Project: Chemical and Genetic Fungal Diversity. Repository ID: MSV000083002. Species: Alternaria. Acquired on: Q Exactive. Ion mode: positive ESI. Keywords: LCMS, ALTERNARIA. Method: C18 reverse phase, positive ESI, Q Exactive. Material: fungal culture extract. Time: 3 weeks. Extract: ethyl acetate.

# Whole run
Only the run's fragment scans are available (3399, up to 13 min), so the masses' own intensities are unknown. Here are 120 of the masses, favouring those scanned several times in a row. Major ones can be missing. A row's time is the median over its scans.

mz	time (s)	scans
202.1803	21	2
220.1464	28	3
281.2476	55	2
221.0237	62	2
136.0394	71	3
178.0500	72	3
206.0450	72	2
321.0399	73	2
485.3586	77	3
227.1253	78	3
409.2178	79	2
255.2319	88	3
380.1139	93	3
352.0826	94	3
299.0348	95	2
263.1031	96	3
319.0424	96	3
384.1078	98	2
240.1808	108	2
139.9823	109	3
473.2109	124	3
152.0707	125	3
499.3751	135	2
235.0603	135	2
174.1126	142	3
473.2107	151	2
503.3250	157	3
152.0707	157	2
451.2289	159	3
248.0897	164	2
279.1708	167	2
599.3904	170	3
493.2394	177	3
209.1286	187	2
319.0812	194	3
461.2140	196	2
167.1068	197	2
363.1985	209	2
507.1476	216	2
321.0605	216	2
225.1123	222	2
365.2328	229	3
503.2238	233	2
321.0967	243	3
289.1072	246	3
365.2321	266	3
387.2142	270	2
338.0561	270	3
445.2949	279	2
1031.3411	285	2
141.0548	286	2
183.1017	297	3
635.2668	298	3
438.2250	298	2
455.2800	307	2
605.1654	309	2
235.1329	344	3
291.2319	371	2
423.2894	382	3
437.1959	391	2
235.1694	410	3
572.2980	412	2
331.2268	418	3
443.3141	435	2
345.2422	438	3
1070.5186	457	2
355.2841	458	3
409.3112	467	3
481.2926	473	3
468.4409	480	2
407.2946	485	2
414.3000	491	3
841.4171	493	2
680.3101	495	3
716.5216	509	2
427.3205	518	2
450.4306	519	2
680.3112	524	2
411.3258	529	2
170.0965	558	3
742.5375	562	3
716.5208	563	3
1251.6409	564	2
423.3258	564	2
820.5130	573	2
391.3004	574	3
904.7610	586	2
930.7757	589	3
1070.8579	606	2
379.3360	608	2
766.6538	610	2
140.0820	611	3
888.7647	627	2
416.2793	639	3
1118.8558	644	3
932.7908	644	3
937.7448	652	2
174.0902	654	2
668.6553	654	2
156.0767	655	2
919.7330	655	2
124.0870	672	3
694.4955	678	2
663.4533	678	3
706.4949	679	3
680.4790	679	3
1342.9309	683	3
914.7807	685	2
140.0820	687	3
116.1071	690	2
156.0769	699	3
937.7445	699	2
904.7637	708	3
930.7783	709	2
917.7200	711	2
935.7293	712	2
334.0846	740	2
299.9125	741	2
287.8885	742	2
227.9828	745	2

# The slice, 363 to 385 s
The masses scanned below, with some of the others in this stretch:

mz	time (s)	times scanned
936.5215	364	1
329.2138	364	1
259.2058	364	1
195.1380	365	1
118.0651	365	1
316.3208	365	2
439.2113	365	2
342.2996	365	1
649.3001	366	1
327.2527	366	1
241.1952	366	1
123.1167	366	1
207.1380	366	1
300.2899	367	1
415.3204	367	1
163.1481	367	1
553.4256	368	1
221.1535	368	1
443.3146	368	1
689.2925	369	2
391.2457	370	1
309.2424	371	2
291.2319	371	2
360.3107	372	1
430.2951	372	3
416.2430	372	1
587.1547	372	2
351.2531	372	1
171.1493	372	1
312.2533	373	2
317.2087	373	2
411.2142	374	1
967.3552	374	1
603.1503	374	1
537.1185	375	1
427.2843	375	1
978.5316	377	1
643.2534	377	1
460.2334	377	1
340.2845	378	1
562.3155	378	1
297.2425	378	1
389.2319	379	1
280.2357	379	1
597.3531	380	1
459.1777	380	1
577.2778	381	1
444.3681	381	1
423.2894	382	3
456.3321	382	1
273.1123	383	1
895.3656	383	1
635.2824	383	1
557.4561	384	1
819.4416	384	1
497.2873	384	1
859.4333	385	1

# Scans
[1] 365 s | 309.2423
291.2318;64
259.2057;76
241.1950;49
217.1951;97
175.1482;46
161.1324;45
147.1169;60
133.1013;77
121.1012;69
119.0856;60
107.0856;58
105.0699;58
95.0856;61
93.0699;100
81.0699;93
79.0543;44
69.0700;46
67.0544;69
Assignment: The ion is C19H33O3+.

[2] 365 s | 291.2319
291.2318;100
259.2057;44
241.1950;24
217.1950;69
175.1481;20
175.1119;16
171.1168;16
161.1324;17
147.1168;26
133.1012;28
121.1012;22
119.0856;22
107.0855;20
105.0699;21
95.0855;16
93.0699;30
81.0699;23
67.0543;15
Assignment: The ion is C19H31O2+.

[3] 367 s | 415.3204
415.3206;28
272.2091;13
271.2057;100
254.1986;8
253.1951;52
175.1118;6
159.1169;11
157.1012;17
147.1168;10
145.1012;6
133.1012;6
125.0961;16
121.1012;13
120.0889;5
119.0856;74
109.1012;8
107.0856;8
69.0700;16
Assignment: Formula C27H42O3, ion [M+H]+. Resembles diosgenin (C12CC=C3CC(O)CCC3(C)C1CCC1(C)C2CC2OC3(CCC(C)CO3)C(C)C21) but not peak for peak; possibly an isomer. Belongs to Prenol lipids.

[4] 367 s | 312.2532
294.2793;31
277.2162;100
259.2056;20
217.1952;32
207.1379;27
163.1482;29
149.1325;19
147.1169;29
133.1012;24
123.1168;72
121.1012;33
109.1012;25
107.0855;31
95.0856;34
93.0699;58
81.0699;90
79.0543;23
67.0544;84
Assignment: The ion is C18H34NO3+.

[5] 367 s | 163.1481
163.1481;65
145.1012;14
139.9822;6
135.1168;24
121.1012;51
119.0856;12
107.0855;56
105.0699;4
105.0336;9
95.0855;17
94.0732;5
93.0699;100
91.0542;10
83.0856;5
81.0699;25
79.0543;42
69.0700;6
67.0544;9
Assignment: The ion is C12H19+.

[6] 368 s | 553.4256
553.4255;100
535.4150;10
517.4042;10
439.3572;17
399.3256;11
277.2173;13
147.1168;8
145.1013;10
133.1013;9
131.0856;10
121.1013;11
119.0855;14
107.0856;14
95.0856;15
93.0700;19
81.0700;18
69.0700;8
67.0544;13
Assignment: The ion is C36H57O4+.

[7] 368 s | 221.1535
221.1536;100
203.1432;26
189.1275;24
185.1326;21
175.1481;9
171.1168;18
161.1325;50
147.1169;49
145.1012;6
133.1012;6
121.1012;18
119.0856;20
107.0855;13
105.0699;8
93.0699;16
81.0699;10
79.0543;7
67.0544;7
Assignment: The ion is C14H21O2+.

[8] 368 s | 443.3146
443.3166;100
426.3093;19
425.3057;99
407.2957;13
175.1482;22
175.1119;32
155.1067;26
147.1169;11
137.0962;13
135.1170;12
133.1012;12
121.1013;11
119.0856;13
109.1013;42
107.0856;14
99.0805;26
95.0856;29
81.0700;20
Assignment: The ion is C28H43O4+.

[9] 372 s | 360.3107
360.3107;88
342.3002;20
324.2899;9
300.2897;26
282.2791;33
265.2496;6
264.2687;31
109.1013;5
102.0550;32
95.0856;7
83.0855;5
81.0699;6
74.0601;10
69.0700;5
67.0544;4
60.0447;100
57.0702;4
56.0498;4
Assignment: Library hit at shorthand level: Cer 20:0;O3 | C20H41NO4 | [M+H]+. Only the total of carbons and double bonds is known.

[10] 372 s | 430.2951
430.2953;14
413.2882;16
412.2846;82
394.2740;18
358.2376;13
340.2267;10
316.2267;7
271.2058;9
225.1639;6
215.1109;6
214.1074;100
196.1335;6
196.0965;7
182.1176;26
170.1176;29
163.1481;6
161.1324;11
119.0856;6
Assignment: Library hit: CCC(C)c1c(O)c(C(=O)C2C3C(C)CC(C)CC3C=CC2C2(C)OC2C)c(O)n1C; C26H39NO4; [M+H]+.

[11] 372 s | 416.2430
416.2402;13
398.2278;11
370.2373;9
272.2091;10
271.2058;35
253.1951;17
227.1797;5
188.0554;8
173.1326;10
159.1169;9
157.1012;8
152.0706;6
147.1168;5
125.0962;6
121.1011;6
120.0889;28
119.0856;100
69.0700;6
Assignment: The ion is C24H34NO5+.

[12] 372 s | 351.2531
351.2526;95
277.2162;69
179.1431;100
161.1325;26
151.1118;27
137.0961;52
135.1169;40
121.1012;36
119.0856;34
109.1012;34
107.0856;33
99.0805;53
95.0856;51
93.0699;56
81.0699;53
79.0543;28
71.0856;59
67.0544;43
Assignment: The ion is C21H35O4+.

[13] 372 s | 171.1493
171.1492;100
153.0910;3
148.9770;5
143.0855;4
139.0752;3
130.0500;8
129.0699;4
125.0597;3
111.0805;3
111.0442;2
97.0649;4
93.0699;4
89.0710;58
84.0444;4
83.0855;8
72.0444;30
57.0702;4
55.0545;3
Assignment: Ion C9H19N2O+, likely [M+H]+ of C9H18N2O; structure open.
Chance of each structure for C9H18N2O [M+H]+: 3-Cyclohexyl-1,1-dimethylurea, CN(C)C(=O)NC1CCCCC1 14%; not listed 86%

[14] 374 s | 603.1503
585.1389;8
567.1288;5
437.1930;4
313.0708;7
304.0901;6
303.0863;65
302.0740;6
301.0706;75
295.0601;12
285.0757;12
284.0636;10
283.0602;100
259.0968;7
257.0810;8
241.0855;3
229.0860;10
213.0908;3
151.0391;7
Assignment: The ion is C32H27O12+.

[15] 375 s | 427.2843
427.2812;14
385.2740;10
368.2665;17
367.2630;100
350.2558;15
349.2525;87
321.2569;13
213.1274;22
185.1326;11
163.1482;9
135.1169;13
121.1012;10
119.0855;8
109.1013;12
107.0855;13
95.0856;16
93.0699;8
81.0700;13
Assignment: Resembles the [M+H]+ spectrum of 1-Naphthalenepentanoic acid, decahydro-5-(methoxycarbonyl)-beta,5,8a-trimethyl-2-methylene- (C=C1CCC2C(C)(C(=O)OC)CCCC2(C)C1CCC(C)CC(=O)O, m/z 351.2530); the precursor differs by +C6H4. Likely C27H38O4, observed as [M+H]+. The formula is firmer than the structure.

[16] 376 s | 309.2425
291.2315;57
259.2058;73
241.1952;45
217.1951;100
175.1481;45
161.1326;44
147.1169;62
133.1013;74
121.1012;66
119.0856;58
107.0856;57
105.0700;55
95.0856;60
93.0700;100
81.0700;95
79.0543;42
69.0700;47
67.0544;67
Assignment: The ion is C19H33O3+.

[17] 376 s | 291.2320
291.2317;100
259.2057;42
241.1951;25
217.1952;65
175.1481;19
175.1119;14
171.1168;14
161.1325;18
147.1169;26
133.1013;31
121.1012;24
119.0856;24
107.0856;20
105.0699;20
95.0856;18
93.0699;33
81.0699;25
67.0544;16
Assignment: The ion is C19H31O2+.

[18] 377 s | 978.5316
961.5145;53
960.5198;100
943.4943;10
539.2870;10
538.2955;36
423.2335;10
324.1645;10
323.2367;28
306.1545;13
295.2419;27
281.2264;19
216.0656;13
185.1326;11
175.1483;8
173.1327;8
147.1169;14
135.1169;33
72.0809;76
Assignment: Neutral losses: H2O to 960.5198, H2O + NH3 to 943.4943. Low-mass fragments fit 173.1327 C13H17+, 147.1169 C11H15+, 135.1169 C10H15+, 72.0809 C4H10N+. No formula scored well. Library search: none.

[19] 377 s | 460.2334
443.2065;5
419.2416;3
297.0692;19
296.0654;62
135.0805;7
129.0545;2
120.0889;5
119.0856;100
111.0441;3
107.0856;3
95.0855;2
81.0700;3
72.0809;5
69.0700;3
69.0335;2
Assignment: Low-mass fragments fit 135.0805 C9H11O+, 119.0856 C9H11+, 72.0809 C4H10N+. No formula scored well. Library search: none.

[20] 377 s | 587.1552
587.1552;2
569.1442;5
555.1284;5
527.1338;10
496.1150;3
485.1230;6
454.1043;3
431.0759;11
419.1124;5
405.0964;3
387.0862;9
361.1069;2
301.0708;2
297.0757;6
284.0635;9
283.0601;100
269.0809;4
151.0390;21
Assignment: Ion C32H27O11+, likely [M+H]+ of C32H26O11; structure open.
Chance of each structure for C32H26O11 [M+H]+: ascomlactone A, COc1cc(O)c2c(c1)C(O)C(c1cc(OC)cc3oc4cc(C)cc(O)c4c(=O)c13)OC(=O)c1c(O)cc(C)cc1O2 30%; COC(=O)c1c(O)cc(C)cc1Oc1c(O)cc(OC)cc1C1=C(c2c(O)cc(C)cc2O)c2c(O)cc(O)cc2C1=O (in silico) 9%; not listed 61%

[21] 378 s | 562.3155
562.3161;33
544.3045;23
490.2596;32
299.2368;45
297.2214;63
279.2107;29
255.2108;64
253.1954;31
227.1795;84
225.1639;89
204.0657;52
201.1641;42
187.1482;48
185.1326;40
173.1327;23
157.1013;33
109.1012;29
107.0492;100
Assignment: The ion is C34H44NO6+. Another ion of the same compound would help confirm this.

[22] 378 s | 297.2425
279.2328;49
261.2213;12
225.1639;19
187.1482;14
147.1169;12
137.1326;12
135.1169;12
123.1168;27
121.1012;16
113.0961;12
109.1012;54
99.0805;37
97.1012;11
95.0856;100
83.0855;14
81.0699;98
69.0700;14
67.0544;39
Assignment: The ion is C18H33O3+.

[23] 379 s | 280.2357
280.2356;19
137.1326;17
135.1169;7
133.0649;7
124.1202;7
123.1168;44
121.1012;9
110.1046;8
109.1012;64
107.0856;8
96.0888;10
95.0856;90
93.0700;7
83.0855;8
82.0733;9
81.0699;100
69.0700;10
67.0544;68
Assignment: The ion is C18H31O2+. Class: Fatty Acyls. The selected precursor is its M+1 isotope peak.

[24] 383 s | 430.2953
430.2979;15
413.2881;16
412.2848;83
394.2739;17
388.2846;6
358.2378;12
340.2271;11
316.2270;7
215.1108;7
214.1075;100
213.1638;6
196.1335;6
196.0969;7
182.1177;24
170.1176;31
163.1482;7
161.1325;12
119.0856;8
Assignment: Level 2: C26H39NO4 | [M+H]+ | CCC(C)c1c(O)c(C(=O)C2C3C(C)CC(C)CC3C=CC2C2(C)OC2C)c(O)n1C

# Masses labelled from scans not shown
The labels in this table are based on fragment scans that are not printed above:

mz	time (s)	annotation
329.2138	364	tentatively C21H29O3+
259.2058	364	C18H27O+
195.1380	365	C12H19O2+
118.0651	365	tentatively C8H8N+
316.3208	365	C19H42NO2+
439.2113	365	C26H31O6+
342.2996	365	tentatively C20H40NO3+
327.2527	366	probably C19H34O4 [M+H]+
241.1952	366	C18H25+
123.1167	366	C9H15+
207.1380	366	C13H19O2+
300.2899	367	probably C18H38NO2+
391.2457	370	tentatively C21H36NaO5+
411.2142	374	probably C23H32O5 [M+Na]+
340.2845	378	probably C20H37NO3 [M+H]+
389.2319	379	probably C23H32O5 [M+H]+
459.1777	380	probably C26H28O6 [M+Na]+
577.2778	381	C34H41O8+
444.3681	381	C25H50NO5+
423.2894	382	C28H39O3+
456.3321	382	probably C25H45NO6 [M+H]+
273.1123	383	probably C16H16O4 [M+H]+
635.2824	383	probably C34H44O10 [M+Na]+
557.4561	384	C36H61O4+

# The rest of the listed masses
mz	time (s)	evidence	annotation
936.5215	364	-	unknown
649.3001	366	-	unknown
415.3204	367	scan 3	tentatively diosgenin or an isomer, C27H42O3 [M+H]+
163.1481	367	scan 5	C12H19+
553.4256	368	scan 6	C36H57O4+
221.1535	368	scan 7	C14H21O2+
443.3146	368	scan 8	C28H43O4+
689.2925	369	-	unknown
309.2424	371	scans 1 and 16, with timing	probably [M+H-H2O]+ of the molecule that gives 327.2527 (C19H34O4)
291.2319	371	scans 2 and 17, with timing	probably [M+H-2H2O]+ of the molecule that gives 327.2527 (C19H34O4)
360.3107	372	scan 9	putatively Cer 20:0;O3, C20H41NO4 [M+H]+
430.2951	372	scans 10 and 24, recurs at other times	putatively CCC(C)c1c(O)c(C(=O)C2C3C(C)CC(C)CC3C=CC2C2(C)OC2C)c(O)n1C, C26H39NO4 [M+H]+ (perhaps background, or a peak's tail)
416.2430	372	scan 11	C24H34NO5+
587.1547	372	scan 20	probably C32H26O11 [M+H]+
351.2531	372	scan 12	C21H35O4+
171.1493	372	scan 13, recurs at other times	probably C9H18N2O [M+H]+ (perhaps background, or a peak's tail)
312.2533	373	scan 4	C18H34NO3+
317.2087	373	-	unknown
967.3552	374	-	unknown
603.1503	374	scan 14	C32H27O12+
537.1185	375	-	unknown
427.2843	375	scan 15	probably C27H38O4 [M+H]+
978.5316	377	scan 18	unknown
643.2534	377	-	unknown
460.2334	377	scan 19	unknown
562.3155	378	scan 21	probably C34H44NO6+
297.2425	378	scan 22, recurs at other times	C18H33O3+ (perhaps background, or a peak's tail)
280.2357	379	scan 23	perhaps an isotope peak of C18H31O2+
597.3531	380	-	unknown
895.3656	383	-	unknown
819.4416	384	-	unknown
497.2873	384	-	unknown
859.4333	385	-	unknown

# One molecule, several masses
- At 366 s, 3 masses probably come from one molecule, C19H34O4: 327.2527 [M+H]+, 309.2424 [M+H-H2O]+ and 291.2319 [M+H-2H2O]+.